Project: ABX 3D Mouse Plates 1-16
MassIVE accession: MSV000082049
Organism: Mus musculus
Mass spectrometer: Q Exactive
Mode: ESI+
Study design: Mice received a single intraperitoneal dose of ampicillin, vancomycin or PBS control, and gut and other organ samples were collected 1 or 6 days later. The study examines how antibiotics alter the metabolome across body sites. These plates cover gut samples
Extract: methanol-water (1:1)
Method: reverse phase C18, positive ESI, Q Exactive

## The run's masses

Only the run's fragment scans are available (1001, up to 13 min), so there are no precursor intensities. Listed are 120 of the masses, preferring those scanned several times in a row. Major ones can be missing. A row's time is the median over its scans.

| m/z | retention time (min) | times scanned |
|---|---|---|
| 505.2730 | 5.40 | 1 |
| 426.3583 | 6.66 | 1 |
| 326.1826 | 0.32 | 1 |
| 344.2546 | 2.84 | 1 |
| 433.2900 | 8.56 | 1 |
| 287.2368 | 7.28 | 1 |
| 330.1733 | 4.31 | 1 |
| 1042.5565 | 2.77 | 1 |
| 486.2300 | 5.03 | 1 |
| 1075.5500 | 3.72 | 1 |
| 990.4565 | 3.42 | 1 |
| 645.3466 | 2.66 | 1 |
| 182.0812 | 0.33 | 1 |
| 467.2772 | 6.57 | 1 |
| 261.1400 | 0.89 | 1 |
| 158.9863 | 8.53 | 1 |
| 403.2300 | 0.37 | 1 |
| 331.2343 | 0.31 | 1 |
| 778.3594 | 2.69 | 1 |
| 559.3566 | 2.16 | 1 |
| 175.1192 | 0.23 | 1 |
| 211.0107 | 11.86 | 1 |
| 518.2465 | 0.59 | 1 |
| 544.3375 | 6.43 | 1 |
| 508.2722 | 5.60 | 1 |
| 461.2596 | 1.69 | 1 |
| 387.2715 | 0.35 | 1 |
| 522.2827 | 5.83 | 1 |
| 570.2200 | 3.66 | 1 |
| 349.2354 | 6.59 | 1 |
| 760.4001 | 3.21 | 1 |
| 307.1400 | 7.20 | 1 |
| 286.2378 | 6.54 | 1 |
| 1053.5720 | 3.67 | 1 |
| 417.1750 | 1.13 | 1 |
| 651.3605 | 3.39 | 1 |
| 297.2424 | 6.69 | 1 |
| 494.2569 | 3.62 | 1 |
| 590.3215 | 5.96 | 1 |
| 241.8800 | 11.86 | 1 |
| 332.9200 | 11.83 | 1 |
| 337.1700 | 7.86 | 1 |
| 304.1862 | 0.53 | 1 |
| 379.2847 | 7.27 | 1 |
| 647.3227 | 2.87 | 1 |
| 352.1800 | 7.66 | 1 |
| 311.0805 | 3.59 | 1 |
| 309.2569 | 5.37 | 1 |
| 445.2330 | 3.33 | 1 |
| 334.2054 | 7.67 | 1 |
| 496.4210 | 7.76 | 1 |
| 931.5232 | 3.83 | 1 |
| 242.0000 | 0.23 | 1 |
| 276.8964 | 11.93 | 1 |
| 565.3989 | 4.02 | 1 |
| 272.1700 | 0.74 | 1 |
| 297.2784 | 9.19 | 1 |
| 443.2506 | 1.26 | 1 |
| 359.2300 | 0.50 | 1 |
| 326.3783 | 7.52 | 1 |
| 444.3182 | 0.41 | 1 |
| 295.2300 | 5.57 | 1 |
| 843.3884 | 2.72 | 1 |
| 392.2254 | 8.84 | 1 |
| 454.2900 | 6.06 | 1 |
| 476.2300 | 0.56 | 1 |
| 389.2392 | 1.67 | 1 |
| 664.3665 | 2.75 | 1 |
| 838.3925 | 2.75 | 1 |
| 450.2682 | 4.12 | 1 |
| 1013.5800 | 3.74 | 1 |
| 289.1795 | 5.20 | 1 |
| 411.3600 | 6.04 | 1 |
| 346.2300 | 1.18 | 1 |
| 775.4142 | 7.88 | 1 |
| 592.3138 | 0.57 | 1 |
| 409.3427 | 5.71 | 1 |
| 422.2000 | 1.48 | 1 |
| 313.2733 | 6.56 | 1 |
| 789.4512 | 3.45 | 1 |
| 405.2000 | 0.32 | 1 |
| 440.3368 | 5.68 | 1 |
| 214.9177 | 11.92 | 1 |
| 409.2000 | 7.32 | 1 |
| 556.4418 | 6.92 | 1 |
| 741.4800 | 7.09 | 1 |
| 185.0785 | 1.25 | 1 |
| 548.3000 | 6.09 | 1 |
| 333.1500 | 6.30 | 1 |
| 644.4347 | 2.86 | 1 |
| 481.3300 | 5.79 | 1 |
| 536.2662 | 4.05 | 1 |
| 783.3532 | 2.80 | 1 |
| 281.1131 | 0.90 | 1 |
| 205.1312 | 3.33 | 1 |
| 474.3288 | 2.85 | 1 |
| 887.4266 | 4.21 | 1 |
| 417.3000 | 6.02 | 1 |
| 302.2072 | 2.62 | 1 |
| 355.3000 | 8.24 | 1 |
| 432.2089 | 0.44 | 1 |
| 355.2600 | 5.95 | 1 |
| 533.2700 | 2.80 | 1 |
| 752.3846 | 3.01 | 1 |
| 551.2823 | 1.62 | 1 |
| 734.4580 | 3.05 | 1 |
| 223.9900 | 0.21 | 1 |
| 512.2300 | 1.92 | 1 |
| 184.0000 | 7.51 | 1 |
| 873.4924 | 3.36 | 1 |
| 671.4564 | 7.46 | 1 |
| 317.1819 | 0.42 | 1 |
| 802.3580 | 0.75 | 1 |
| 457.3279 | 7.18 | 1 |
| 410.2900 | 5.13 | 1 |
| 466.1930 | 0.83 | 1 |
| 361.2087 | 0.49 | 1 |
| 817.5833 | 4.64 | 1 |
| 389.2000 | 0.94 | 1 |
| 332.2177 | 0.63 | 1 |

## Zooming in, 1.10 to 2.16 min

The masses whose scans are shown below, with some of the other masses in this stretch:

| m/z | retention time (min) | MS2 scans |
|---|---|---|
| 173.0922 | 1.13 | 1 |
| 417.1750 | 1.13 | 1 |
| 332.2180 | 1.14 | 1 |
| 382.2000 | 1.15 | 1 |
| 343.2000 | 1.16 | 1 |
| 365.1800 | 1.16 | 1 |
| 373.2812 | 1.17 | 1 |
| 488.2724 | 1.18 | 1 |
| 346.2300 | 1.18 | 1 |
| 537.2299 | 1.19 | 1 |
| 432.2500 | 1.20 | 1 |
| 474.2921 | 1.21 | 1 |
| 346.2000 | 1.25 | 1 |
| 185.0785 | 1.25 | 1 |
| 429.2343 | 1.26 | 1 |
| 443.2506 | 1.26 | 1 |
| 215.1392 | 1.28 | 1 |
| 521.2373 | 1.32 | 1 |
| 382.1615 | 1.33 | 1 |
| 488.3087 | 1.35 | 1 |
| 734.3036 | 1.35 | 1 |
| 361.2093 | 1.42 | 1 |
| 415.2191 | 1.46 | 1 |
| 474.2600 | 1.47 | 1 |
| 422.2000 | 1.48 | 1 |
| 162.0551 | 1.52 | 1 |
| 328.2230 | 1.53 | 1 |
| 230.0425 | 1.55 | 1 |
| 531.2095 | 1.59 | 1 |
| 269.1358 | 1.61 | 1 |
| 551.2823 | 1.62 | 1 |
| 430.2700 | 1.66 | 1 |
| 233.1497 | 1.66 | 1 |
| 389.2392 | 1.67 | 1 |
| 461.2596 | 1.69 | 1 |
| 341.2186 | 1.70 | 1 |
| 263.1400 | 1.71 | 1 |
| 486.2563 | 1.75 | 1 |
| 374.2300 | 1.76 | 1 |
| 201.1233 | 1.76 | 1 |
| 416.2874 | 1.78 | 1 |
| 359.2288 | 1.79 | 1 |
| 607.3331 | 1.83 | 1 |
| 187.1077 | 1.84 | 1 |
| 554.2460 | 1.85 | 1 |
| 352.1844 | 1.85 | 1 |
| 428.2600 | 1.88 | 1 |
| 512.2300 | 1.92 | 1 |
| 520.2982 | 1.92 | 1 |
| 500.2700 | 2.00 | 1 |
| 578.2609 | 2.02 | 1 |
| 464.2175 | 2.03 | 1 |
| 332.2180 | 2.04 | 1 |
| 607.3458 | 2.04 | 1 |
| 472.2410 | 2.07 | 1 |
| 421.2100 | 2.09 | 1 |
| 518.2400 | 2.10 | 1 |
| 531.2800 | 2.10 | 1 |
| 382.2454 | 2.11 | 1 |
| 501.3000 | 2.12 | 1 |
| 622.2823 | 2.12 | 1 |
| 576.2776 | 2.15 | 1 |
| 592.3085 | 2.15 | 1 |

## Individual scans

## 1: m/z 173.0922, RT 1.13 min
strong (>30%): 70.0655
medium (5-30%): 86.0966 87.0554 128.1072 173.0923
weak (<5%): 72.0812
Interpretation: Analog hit: H-Pro-Val-OH | CC(C)C(NC(=O)C1CCCN1)C(=O)O | [M+H]+ | delta -42.0470 | -C3H6. Likely C7H12N2O3, observed as [M+H]+. The link is tentative.
Assigned peaks:
  m/z 173.0923 C7H13N2O3+ (precursor)
  m/z 87.0554 C3H7N2O+
  m/z 86.0966 C5H12N+
  m/z 72.0812 C4H10N+
  m/z 70.0655 C4H8N+

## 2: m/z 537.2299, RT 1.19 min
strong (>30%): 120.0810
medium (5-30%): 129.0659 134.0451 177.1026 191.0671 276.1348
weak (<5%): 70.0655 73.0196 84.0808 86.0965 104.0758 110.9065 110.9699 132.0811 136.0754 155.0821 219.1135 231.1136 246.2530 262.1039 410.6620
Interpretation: Composition C23H33N6O9+; not identified further. Estimated probability 0.98.
Assigned peaks:
  m/z 276.1348 C14H18N3O3+
  m/z 177.1026 C10H13N2O+
  m/z 134.0451 C4H8NO4+
  m/z 129.0659 C5H9N2O2+
  m/z 120.0810 C8H10N+
  m/z 70.0655 C4H8N+

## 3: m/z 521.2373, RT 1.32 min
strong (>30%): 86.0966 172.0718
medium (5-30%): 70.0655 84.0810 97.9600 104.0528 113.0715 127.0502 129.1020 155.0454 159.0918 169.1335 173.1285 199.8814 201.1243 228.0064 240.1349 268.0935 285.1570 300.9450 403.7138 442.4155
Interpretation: Likely formula C20H36N6O8S ([M+H]+, ion C20H37N6O8S+). Estimated probability 0.93.
Assigned peaks:
  m/z 285.1570 C12H21N4O4+
  m/z 268.0935 C11H14N3O5+
  m/z 240.1349 C11H18N3O3+
  m/z 201.1243 C9H17N2O3+
  m/z 173.1285 C8H17N2O2+
  m/z 172.0718 C6H10N3O3+
  m/z 169.1335 C9H17N2O+
  m/z 159.0918 C10H11N2+
  m/z 155.0454 C6H7N2O3+
  m/z 129.1020 C6H13N2O+
  m/z 127.0502 C5H7N2O2+
  m/z 113.0715 C5H9N2O+
  m/z 104.0528 C4H10NS+
  m/z 86.0966 C5H12N+
  m/z 84.0810 C5H10N+
  m/z 70.0655 C4H8N+

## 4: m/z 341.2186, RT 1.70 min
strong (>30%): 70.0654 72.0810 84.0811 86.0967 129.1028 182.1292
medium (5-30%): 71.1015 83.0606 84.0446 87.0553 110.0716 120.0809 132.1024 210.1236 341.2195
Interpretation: Tentative composition C16H29N4O4+. Another ion of the same compound would help confirm this. Estimated probability 0.89.
Assigned peaks:
  m/z 341.2195 C16H29N4O4+ (precursor)
  m/z 210.1236 C10H16N3O2+
  m/z 182.1292 C9H16N3O+
  m/z 132.1024 C6H14NO2+
  m/z 129.1028 C6H13N2O+
  m/z 120.0809 C8H10N+
  m/z 110.0716 C5H8N3+
  m/z 87.0553 C3H7N2O+
  m/z 86.0967 C5H12N+
  m/z 84.0811 C5H10N+
  m/z 84.0446 C4H6NO+
  m/z 83.0606 C4H7N2+
  m/z 72.0810 C4H10N+
  m/z 70.0654 C4H8N+

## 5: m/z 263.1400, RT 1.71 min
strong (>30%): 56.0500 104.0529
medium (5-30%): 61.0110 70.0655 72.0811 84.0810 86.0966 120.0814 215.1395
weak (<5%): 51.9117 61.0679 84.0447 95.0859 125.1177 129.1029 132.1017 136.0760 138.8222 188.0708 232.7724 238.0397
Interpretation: Tentative composition C14H19N2O3+. This scan alone may not settle the call. Much of the strong signal is not assigned to this ion.

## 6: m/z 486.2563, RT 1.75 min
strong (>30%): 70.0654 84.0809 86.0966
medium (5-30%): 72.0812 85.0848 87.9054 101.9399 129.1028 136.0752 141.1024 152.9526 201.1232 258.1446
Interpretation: Tentative composition C21H36N5O8+. This spectrum alone may not be enough to confirm it. Estimated probability 0.71.
Assigned peaks:
  m/z 258.1446 C11H20N3O4+
  m/z 201.1232 C9H17N2O3+
  m/z 141.1024 C7H13N2O+
  m/z 136.0752 C8H10NO+
  m/z 129.1028 C6H13N2O+
  m/z 86.0966 C5H12N+
  m/z 84.0809 C5H10N+
  m/z 72.0812 C4H10N+
  m/z 70.0654 C4H8N+

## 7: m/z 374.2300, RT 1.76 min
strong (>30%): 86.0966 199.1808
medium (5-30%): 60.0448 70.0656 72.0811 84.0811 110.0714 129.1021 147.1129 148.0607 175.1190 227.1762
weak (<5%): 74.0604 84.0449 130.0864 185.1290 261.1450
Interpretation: [M+H]+ of C17H31N3O6; a weak lead is Ile-Ile-Glu, CCC(C)C(N)C(=O)NC(C(=O)NC(CCC(=O)O)C(=O)O)C(C)CC or something close to it. Estimated probability 0.51.
Assigned peaks:
  m/z 261.1450 C11H21N2O5+
  m/z 227.1762 C12H23N2O2+
  m/z 199.1808 C11H23N2O+
  m/z 148.0607 C5H10NO4+
  m/z 147.1129 C6H15N2O2+
  m/z 130.0864 C6H12NO2+
  m/z 129.1021 C6H13N2O+
  m/z 110.0714 C5H8N3+
  m/z 86.0966 C5H12N+
  m/z 84.0811 C5H10N+
  m/z 84.0449 C4H6NO+
  m/z 72.0811 C4H10N+
  m/z 70.0656 C4H8N+
  m/z 60.0448 C2H6NO+
Chance of each structure for C17H31N3O6 [M+H]+:
  Ile-Ile-Glu, CCC(C)C(N)C(=O)NC(C(=O)NC(CCC(=O)O)C(=O)O)C(C)CC, p=16%
  Leu-Leu-Glu, CC(C)CC(N)C(=O)NC(CC(C)C)C(=O)NC(CCC(=O)O)C(=O)O, p=10%
  Ile-Leu-Glu, CCC(C)C(N)C(=O)NC(CC(C)C)C(=O)NC(CCC(=O)O)C(=O)O, p=7%
  Leu-Ile-Glu, CCC(C)C(NC(=O)C(N)CC(C)C)C(=O)NC(CCC(=O)O)C(=O)O, p=5%
  not listed, p=62%

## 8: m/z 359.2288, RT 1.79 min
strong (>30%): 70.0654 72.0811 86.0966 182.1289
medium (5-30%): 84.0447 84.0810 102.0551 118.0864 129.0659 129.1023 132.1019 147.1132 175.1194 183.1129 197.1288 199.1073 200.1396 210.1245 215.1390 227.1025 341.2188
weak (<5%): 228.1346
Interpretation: [M+H]+ of C16H30N4O5; a weak lead is Gln-Val-Leu, CC(C)CC(NC(=O)C(NC(=O)C(N)CCC(N)=O)C(C)C)C(=O)O or something close to it. Estimated probability 0.51.
Assigned peaks:
  m/z 341.2188 C16H29N4O4+
  m/z 228.1346 C10H18N3O3+
  m/z 227.1025 C10H15N2O4+
  m/z 215.1390 C10H19N2O3+
  m/z 210.1245 C10H16N3O2+
  m/z 200.1396 C9H18N3O2+
  m/z 199.1073 C9H15N2O3+
  m/z 197.1288 C10H17N2O2+
  m/z 183.1129 C9H15N2O2+
  m/z 182.1289 C9H16N3O+
  m/z 175.1194 C6H15N4O2+
  m/z 147.1132 C6H15N2O2+
  m/z 132.1019 C6H14NO2+
  m/z 129.1023 C6H13N2O+
  m/z 129.0659 C5H9N2O2+
  m/z 118.0864 C5H12NO2+
  m/z 102.0551 C4H8NO2+
  m/z 86.0966 C5H12N+
  m/z 84.0810 C5H10N+
  m/z 84.0447 C4H6NO+
  m/z 72.0811 C4H10N+
  m/z 70.0654 C4H8N+
Chance of each structure for C16H30N4O5 [M+H]+:
  Gln-Val-Leu, CC(C)CC(NC(=O)C(NC(=O)C(N)CCC(N)=O)C(C)C)C(=O)O, p=17%
  Gln-Val-Ile, CCC(C)C(NC(=O)C(NC(=O)C(N)CCC(N)=O)C(C)C)C(=O)O, p=10%
  Gln-Leu-Val, CC(C)CC(NC(=O)C(N)CCC(N)=O)C(=O)NC(C(=O)O)C(C)C, p=5%
  not listed, p=68%

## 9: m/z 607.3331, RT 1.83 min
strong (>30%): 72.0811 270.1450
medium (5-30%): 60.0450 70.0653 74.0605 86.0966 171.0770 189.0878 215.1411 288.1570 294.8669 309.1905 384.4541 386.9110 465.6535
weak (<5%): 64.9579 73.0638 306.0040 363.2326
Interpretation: Likely formula C25H46N6O11 ([M+H]+, ion C25H47N6O11+). Estimated probability 0.89.
Assigned peaks:
  m/z 309.1905 C14H29O7+
  m/z 270.1450 C12H20N3O4+
  m/z 171.0770 C7H11N2O3+
  m/z 86.0966 C5H12N+
  m/z 74.0605 C3H8NO+
  m/z 72.0811 C4H10N+
  m/z 70.0653 C4H8N+
  m/z 60.0450 C2H6NO+

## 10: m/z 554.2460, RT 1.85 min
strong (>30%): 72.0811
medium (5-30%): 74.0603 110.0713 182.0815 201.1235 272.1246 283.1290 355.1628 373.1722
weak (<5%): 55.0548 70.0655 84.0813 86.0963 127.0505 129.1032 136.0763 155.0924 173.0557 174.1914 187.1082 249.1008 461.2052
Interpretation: Low-mass fragments fit 110.0713 C5H8N3+, 74.0603 C3H8NO+, 72.0811 C4H10N+. Possible markers: 110.0713 (histidine immonium). No confident formula. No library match.

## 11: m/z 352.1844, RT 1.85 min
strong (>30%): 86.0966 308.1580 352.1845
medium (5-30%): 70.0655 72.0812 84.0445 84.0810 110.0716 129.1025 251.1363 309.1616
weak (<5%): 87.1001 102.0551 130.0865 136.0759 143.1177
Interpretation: Tentative composition C15H27N3NaO5+. Estimated probability 0.59.
Assigned peaks:
  m/z 352.1845 C15H27N3NaO5+ (precursor)
  m/z 308.1580 C13H23N3NaO4+
  m/z 251.1363 C11H20N2NaO3+
  m/z 129.1025 C6H13N2O+
  m/z 110.0716 C5H8N3+
  m/z 102.0551 C4H8NO2+
  m/z 86.0966 C5H12N+
  m/z 84.0810 C5H10N+
  m/z 84.0445 C4H6NO+
  m/z 72.0812 C4H10N+
  m/z 70.0655 C4H8N+

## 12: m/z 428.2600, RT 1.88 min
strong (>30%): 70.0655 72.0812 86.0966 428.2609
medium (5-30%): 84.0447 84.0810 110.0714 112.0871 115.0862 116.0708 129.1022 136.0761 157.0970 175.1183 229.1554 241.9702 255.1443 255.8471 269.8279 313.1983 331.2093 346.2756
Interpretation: Likely formula C18H33N7O5 ([M+H]+, ion C18H34N7O5+). Estimated probability 0.81.
Assigned peaks:
  m/z 428.2609 C18H34N7O5+ (precursor)
  m/z 331.2093 C13H27N6O4+
  m/z 313.1983 C13H25N6O3+
  m/z 229.1554 C11H21N2O3+
  m/z 175.1183 C6H15N4O2+
  m/z 157.0970 C7H13N2O2+
  m/z 136.0761 C8H10NO+
  m/z 129.1022 C6H13N2O+
  m/z 116.0708 C5H10NO2+
  m/z 115.0862 C5H11N2O+
  m/z 112.0871 C5H10N3+
  m/z 110.0714 C5H8N3+
  m/z 86.0966 C5H12N+
  m/z 84.0810 C5H10N+
  m/z 84.0447 C4H6NO+
  m/z 72.0812 C4H10N+
  m/z 70.0655 C4H8N+
Chance of each structure for C18H33N7O5 [M+H]+:
  CC(C)C(N)C(=O)NCC(=O)NC(CCCNC(=N)N)C(=O)N1CCCC1C(=O)O (in silico), p=10%
  not listed, p=90%

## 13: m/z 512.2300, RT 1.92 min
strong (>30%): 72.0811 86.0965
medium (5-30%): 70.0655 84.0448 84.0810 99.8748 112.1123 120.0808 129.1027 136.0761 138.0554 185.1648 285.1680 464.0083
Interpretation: Low-mass fragments fit 138.0554 C7H8NO2+, 136.0761 C8H10NO+, 129.1027 C6H13N2O+, 120.0808 C8H10N+, 112.1123 C7H14N+, 86.0965 C5H12N+, 84.0810 C5H10N+, 84.0448 C4H6NO+, 72.0811 C4H10N+, 70.0655 C4H8N+. Possible markers: 86.0965 (leucine or isoleucine immonium), 70.0655 (proline immonium). No confident formula. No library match.

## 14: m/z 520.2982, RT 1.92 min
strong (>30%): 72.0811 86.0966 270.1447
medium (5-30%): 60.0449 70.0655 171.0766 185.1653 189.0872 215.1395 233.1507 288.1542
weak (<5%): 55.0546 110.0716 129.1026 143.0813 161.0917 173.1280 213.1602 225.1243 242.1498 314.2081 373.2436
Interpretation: [M+H]+ of C22H41N5O9; a weak lead is Seryl-Threonyl-Valyl-Leucyl-Threonine, CC(C)CC(NC(=O)C(NC(=O)C(NC(=O)C(N)CO)C(C)O)C(C)C)C(=O)NC(C(=O)O)C(C)O or something close to it. Estimated probability 0.52. Class: Carboxylic acids and derivatives.
Assigned peaks:
  m/z 314.2081 C15H28N3O4+
  m/z 270.1447 C12H20N3O4+
  m/z 233.1507 C10H21N2O4+
  m/z 225.1243 C11H17N2O3+
  m/z 215.1395 C10H19N2O3+
  m/z 189.0872 C7H13N2O4+
  m/z 185.1653 C10H21N2O+
  m/z 171.0766 C7H11N2O3+
  m/z 86.0966 C5H12N+
  m/z 72.0811 C4H10N+
  m/z 70.0655 C4H8N+
  m/z 60.0449 C2H6NO+

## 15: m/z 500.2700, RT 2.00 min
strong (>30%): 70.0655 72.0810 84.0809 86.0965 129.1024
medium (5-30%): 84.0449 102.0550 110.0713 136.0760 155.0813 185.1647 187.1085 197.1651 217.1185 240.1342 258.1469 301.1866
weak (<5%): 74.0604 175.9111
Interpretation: Tentative composition C22H38N5O8+. This spectrum alone may not be enough to confirm it. Estimated probability 0.53.
Assigned peaks:
  m/z 301.1866 C13H25N4O4+
  m/z 240.1342 C11H18N3O3+
  m/z 217.1185 C9H17N2O4+
  m/z 197.1651 C11H21N2O+
  m/z 187.1085 C8H15N2O3+
  m/z 185.1647 C10H21N2O+
  m/z 155.0813 C7H11N2O2+
  m/z 136.0760 C8H10NO+
  m/z 129.1024 C6H13N2O+
  m/z 110.0713 C5H8N3+
  m/z 102.0550 C4H8NO2+
  m/z 86.0965 C5H12N+
  m/z 84.0809 C5H10N+
  m/z 84.0449 C4H6NO+
  m/z 74.0604 C3H8NO+
  m/z 72.0810 C4H10N+
  m/z 70.0655 C4H8N+

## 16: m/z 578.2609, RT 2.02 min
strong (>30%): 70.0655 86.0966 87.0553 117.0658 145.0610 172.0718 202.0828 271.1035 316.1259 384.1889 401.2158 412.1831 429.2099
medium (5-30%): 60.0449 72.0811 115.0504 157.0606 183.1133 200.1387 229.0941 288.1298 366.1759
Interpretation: Likely formula C22H39N7O9S ([M+H]+, ion C22H40N7O9S+). Estimated probability 0.97. Class: Polypeptides.
Assigned peaks:
  m/z 429.2099 C17H29N6O7+
  m/z 412.1831 C17H26N5O7+
  m/z 384.1889 C16H26N5O6+
  m/z 316.1259 C11H18N5O6+
  m/z 229.0941 C8H13N4O4+
  m/z 202.0828 C7H12N3O4+
  m/z 183.1133 C9H15N2O2+
  m/z 172.0718 C6H10N3O3+
  m/z 157.0606 C6H9N2O3+
  m/z 145.0610 C5H9N2O3+
  m/z 117.0658 C4H9N2O2+
  m/z 115.0504 C4H7N2O2+
  m/z 87.0553 C3H7N2O+
  m/z 86.0966 C5H12N+
  m/z 72.0811 C4H10N+
  m/z 70.0655 C4H8N+
  m/z 60.0449 C2H6NO+

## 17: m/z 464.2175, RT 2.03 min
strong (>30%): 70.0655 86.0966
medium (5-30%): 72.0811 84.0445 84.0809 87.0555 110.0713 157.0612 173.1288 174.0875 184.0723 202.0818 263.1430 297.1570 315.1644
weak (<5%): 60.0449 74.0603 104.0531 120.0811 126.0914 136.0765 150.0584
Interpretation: Likely formula C18H33N5O7S ([M+H]+, ion C18H34N5O7S+). Estimated probability 0.83. Class: Polypeptides.
Assigned peaks:
  m/z 315.1644 C17H23N4S+
  m/z 297.1570 C13H21N4O4+
  m/z 263.1430 C11H23N2O3S+
  m/z 202.0818 C7H12N3O4+
  m/z 174.0875 C6H12N3O3+
  m/z 173.1288 C8H17N2O2+
  m/z 157.0612 C6H9N2O3+
  m/z 110.0713 C5H8N3+
  m/z 87.0555 C3H7N2O+
  m/z 86.0966 C5H12N+
  m/z 84.0809 C5H10N+
  m/z 84.0445 C4H6NO+
  m/z 72.0811 C4H10N+
  m/z 70.0655 C4H8N+
  m/z 60.0449 C2H6NO+
Chance of each structure for C18H33N5O7S [M+H]+:
  CCC(C)C(NC(=O)C(CO)NC(=O)C(N)CC(N)=O)C(=O)NC(CCSC)C(=O)O (in silico), p=10%
  CSCCC(NC(=O)C(CC(C)C)NC(=O)C(CO)NC(=O)C(N)CC(N)=O)C(=O)O (in silico), p=6%
  not listed, p=84%

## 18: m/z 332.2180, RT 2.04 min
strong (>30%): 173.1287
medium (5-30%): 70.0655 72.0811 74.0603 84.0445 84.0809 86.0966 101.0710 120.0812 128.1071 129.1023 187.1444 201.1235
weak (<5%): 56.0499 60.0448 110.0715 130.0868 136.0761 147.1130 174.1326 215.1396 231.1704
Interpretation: Likely formula C15H29N3O5 ([M+H]+, ion C15H30N3O5+). Estimated probability 0.98.
Assigned peaks:
  m/z 215.1396 C10H19N2O3+
  m/z 201.1235 C9H17N2O3+
  m/z 187.1444 C9H19N2O2+
  m/z 173.1287 C8H17N2O2+
  m/z 129.1023 C6H13N2O+
  m/z 128.1071 C7H14NO+
  m/z 120.0812 C8H10N+
  m/z 110.0715 C5H8N3+
  m/z 101.0710 C4H9N2O+
  m/z 86.0966 C5H12N+
  m/z 84.0809 C5H10N+
  m/z 84.0445 C4H6NO+
  m/z 74.0603 C3H8NO+
  m/z 72.0811 C4H10N+
  m/z 70.0655 C4H8N+
  m/z 60.0448 C2H6NO+
  m/z 56.0499 C3H6N+
Chance of each structure for C15H29N3O5 [M+H]+:
  Thr-Val-Leu, CC(C)CC(NC(=O)C(NC(=O)C(N)C(C)O)C(C)C)C(=O)O, p=20%
  Thr-Val-Ile, CCC(C)C(NC(=O)C(NC(=O)C(N)C(C)O)C(C)C)C(=O)O, p=14%
  not listed, p=66%

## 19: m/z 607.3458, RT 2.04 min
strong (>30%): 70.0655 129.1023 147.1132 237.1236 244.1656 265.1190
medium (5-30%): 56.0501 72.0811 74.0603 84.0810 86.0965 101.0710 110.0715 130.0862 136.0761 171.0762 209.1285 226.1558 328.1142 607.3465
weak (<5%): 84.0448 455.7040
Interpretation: Likely formula C29H46N6O8 ([M+H]+, ion C29H47N6O8+). Estimated probability 0.99. Class: Polypeptides.
Assigned peaks:
  m/z 607.3465 C29H47N6O8+ (precursor)
  m/z 328.1142 C13H18N3O7+
  m/z 244.1656 C11H22N3O3+
  m/z 237.1236 C12H17N2O3+
  m/z 226.1558 C11H20N3O2+
  m/z 209.1285 C11H17N2O2+
  m/z 171.0762 C7H11N2O3+
  m/z 147.1132 C6H15N2O2+
  m/z 136.0761 C8H10NO+
  m/z 130.0862 C6H12NO2+
  m/z 129.1023 C6H13N2O+
  m/z 110.0715 C5H8N3+
  m/z 101.0710 C4H9N2O+
  m/z 86.0965 C5H12N+
  m/z 84.0810 C5H10N+
  m/z 84.0448 C4H6NO+
  m/z 74.0603 C3H8NO+
  m/z 72.0811 C4H10N+
  m/z 70.0655 C4H8N+
  m/z 56.0501 C3H6N+
Chance of each structure for C29H46N6O8 [M+H]+:
  CC(C)C(NC(=O)C(Cc1ccc(O)cc1)NC(=O)C(N)C(C)O)C(=O)N1CCCC1C(=O)NC(CCCCN)C(=O)O (in silico), p=17%
  not listed, p=83%

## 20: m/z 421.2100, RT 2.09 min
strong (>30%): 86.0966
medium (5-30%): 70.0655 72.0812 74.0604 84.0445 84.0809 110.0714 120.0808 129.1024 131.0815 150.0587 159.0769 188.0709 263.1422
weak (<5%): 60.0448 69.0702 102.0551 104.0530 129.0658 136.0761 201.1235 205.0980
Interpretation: Tentative composition C17H33N4O6S+. Estimated probability 0.55.
Assigned peaks:
  m/z 263.1422 C11H23N2O3S+
  m/z 188.0709 C11H10NO2+
  m/z 159.0769 C6H11N2O3+
  m/z 150.0587 C5H12NO2S+
  m/z 131.0815 C5H11N2O2+
  m/z 129.1024 C6H13N2O+
  m/z 120.0808 C8H10N+
  m/z 110.0714 C5H8N3+
  m/z 104.0530 C4H10NS+
  m/z 86.0966 C5H12N+
  m/z 84.0809 C5H10N+
  m/z 84.0445 C4H6NO+
  m/z 74.0604 C3H8NO+
  m/z 72.0812 C4H10N+
  m/z 70.0655 C4H8N+

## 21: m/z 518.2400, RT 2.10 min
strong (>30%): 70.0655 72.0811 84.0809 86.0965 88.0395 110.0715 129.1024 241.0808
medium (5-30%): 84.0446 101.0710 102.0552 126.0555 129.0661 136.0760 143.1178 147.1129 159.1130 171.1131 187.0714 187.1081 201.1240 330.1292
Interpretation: Low-mass fragments fit 171.1131 C8H15N2O2+, 159.1130 C7H15N2O2+, 147.1129 C6H15N2O2+, 136.0760 C8H10NO+, 129.1024 C6H13N2O+, 129.0661 C5H9N2O2+, 126.0555 C6H8NO2+, 110.0715 C5H8N3+, 102.0552 C4H8NO2+, 101.0710 C4H9N2O+, 88.0395 C3H6NO2+, 86.0965 C5H12N+, 84.0809 C5H10N+, 84.0446 C4H6NO+, 72.0811 C4H10N+, 70.0655 C4H8N+. Possible markers: 136.0760 (tyrosine immonium), 110.0715 (histidine immonium), 86.0965 (leucine or isoleucine immonium). No confident formula. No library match.

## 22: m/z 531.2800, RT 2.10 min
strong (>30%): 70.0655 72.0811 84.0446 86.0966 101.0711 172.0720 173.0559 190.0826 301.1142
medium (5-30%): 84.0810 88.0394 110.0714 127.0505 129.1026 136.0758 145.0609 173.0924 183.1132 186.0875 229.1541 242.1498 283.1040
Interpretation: Tentative composition C22H39N6O9+. This scan alone may not settle the call. Estimated probability 0.69.
Assigned peaks:
  m/z 301.1142 C11H17N4O6+
  m/z 242.1498 C11H20N3O3+
  m/z 229.1541 C11H21N2O3+
  m/z 190.0826 C6H12N3O4+
  m/z 186.0875 C7H12N3O3+
  m/z 183.1132 C9H15N2O2+
  m/z 173.0924 C7H13N2O3+
  m/z 173.0559 C6H9N2O4+
  m/z 172.0720 C6H10N3O3+
  m/z 145.0609 C5H9N2O3+
  m/z 136.0758 C8H10NO+
  m/z 129.1026 C6H13N2O+
  m/z 127.0505 C5H7N2O2+
  m/z 110.0714 C5H8N3+
  m/z 101.0711 C4H9N2O+
  m/z 88.0394 C3H6NO2+
  m/z 86.0966 C5H12N+
  m/z 84.0810 C5H10N+
  m/z 84.0446 C4H6NO+
  m/z 72.0811 C4H10N+
  m/z 70.0655 C4H8N+

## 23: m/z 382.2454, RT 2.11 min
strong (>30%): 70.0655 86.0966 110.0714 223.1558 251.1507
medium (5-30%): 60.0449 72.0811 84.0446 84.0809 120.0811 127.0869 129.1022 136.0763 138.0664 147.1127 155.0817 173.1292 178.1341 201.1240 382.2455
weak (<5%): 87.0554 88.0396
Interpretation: [M+H]+ of C18H31N5O4; a weak lead is CCC(C)C(NC(=O)C(Cc1cnc[nH]1)NC(=O)C(N)CC(C)C)C(=O)O or something close to it. Estimated probability 0.52.
Assigned peaks:
  m/z 382.2455 C18H32N5O4+ (precursor)
  m/z 251.1507 C12H19N4O2+
  m/z 223.1558 C11H19N4O+
  m/z 201.1240 C9H17N2O3+
  m/z 178.1341 C10H16N3+
  m/z 173.1292 C8H17N2O2+
  m/z 155.0817 C7H11N2O2+
  m/z 147.1127 C6H15N2O2+
  m/z 138.0664 C6H8N3O+
  m/z 136.0763 C8H10NO+
  m/z 129.1022 C6H13N2O+
  m/z 127.0869 C6H11N2O+
  m/z 120.0811 C8H10N+
  m/z 110.0714 C5H8N3+
  m/z 88.0396 C3H6NO2+
  m/z 87.0554 C3H7N2O+
  m/z 86.0966 C5H12N+
  m/z 84.0809 C5H10N+
  m/z 84.0446 C4H6NO+
  m/z 72.0811 C4H10N+
  m/z 70.0655 C4H8N+
  m/z 60.0449 C2H6NO+

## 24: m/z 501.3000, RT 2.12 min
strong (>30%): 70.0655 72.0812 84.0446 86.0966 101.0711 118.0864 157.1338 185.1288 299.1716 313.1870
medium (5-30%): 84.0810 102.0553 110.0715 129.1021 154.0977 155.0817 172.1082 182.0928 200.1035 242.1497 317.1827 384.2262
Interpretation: Low-mass fragments fit 172.1082 C7H14N3O2+, 157.1338 C8H17N2O+, 155.0817 C7H11N2O2+, 154.0977 C7H12N3O+, 118.0864 C5H12NO2+, 110.0715 C5H8N3+, 102.0553 C4H8NO2+, 101.0711 C4H9N2O+, 86.0966 C5H12N+, 84.0810 C5H10N+, 84.0446 C4H6NO+, 72.0812 C4H10N+, 70.0655 C4H8N+. Possible markers: 86.0966 (leucine or isoleucine immonium), 84.0810 (lysine or pipecolate immonium), 84.0446 (glutamate or glutamine fragment). No confident formula. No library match.

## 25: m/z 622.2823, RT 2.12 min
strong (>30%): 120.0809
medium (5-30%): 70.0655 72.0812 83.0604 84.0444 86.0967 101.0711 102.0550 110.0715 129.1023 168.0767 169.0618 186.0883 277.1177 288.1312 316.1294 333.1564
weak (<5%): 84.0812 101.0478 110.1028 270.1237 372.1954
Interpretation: Likely formula C27H39N7O10 ([M+H]+, ion C27H40N7O10+). Estimated probability 0.95. Class: Polypeptides.
Assigned peaks:
  m/z 316.1294 C16H18N3O4+
  m/z 288.1312 C10H18N5O5+
  m/z 270.1237 C15H16N3O2+
  m/z 186.0883 C7H12N3O3+
  m/z 169.0618 C7H9N2O3+
  m/z 168.0767 C7H10N3O2+
  m/z 129.1023 C6H13N2O+
  m/z 120.0809 C8H10N+
  m/z 110.0715 C5H8N3+
  m/z 102.0550 C4H8NO2+
  m/z 101.0711 C4H9N2O+
  m/z 86.0967 C5H12N+
  m/z 84.0812 C5H10N+
  m/z 84.0444 C4H6NO+
  m/z 83.0604 C4H7N2+
  m/z 72.0812 C4H10N+
  m/z 70.0655 C4H8N+
Chance of each structure for C27H39N7O10 [M+H]+:
  CC(NC(=O)C(C)NC(=O)C(CCC(=O)O)NC(=O)C(Cc1ccccc1)NC(=O)CNC(=O)C(N)CCC(N)=O)C(=O)O (in silico), p=11%
  not listed, p=89%

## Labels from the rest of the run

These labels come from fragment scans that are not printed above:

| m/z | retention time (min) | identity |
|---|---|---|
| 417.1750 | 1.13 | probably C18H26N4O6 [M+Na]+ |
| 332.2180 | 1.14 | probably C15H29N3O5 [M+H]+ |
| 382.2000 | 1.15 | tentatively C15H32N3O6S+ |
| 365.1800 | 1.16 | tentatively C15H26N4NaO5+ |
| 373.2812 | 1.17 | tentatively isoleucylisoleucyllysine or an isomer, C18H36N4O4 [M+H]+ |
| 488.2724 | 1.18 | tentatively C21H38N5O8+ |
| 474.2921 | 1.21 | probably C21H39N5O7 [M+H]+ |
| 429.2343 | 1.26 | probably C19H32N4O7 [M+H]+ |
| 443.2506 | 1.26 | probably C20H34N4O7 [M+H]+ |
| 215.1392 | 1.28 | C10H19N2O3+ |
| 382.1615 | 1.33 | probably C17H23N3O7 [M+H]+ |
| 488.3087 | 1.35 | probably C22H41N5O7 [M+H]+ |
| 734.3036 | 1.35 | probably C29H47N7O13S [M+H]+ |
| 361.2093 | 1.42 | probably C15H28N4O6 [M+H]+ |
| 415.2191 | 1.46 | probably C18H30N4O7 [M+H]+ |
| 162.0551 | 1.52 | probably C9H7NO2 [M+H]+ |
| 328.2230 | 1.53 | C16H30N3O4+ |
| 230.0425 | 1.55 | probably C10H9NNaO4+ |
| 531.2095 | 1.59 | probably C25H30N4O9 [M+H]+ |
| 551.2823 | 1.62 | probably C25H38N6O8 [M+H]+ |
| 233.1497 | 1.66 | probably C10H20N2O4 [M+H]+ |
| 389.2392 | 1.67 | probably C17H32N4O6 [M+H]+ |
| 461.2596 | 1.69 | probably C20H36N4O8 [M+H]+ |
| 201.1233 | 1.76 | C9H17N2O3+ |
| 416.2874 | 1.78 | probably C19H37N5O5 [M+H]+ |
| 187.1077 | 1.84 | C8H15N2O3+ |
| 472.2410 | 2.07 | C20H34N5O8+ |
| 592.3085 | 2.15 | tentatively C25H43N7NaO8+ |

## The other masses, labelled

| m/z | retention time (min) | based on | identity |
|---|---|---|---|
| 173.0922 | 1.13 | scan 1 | probably C7H12N2O3 [M+H]+ |
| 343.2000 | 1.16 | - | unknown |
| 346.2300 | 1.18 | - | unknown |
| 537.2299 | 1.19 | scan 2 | C23H33N6O9+ |
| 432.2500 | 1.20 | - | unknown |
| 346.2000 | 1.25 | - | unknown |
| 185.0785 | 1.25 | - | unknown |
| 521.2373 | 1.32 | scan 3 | probably C20H36N6O8S [M+H]+ |
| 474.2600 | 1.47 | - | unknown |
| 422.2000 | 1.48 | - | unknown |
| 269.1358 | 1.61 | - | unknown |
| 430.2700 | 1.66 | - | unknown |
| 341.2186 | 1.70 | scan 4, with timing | probably [M+H-H2O]+ of the molecule that gives 359.2288 (tentatively Gln-Val-Leu or an isomer) |
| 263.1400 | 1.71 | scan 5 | tentatively C14H19N2O3+ (the spectrum may be mixed) |
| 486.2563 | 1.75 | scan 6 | tentatively C21H36N5O8+ |
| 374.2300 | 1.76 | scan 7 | tentatively Ile-Ile-Glu or an isomer, C17H31N3O6 [M+H]+ |
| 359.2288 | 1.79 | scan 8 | tentatively Gln-Val-Leu or an isomer, C16H30N4O5 [M+H]+ |
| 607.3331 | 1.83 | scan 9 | probably C25H46N6O11 [M+H]+ |
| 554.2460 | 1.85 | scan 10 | unknown |
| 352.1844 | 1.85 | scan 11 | tentatively C15H27N3NaO5+ |
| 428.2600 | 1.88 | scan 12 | probably C18H33N7O5 [M+H]+ |
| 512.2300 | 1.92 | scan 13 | unknown |
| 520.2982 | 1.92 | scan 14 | tentatively Seryl-Threonyl-Valyl-Leucyl-Threonine or an isomer, C22H41N5O9 [M+H]+ |
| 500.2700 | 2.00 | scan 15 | tentatively C22H38N5O8+ |
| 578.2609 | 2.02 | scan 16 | probably C22H39N7O9S [M+H]+ |
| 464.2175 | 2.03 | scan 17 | probably C18H33N5O7S [M+H]+ |
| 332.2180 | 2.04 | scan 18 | probably C15H29N3O5 [M+H]+ |
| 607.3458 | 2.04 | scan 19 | probably C29H46N6O8 [M+H]+ |
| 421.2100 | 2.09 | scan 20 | tentatively C17H33N4O6S+ |
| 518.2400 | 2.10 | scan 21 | unknown |
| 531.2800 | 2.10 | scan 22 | tentatively C22H39N6O9+ |
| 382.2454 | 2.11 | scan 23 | tentatively CCC(C)C(NC(=O)C(Cc1cnc[nH]1)NC(=O)C(N)CC(C)C)C(=O)O or an isomer, C18H31N5O4 [M+H]+ |
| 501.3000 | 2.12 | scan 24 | unknown |
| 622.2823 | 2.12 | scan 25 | probably C27H39N7O10 [M+H]+ |
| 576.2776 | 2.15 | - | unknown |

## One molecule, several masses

- At 1.79 min, 2 masses probably come from one molecule, tentatively Gln-Val-Leu or an isomer (C16H30N4O5): 359.2288 [M+H]+ and 341.2186 [M+H-H2O]+.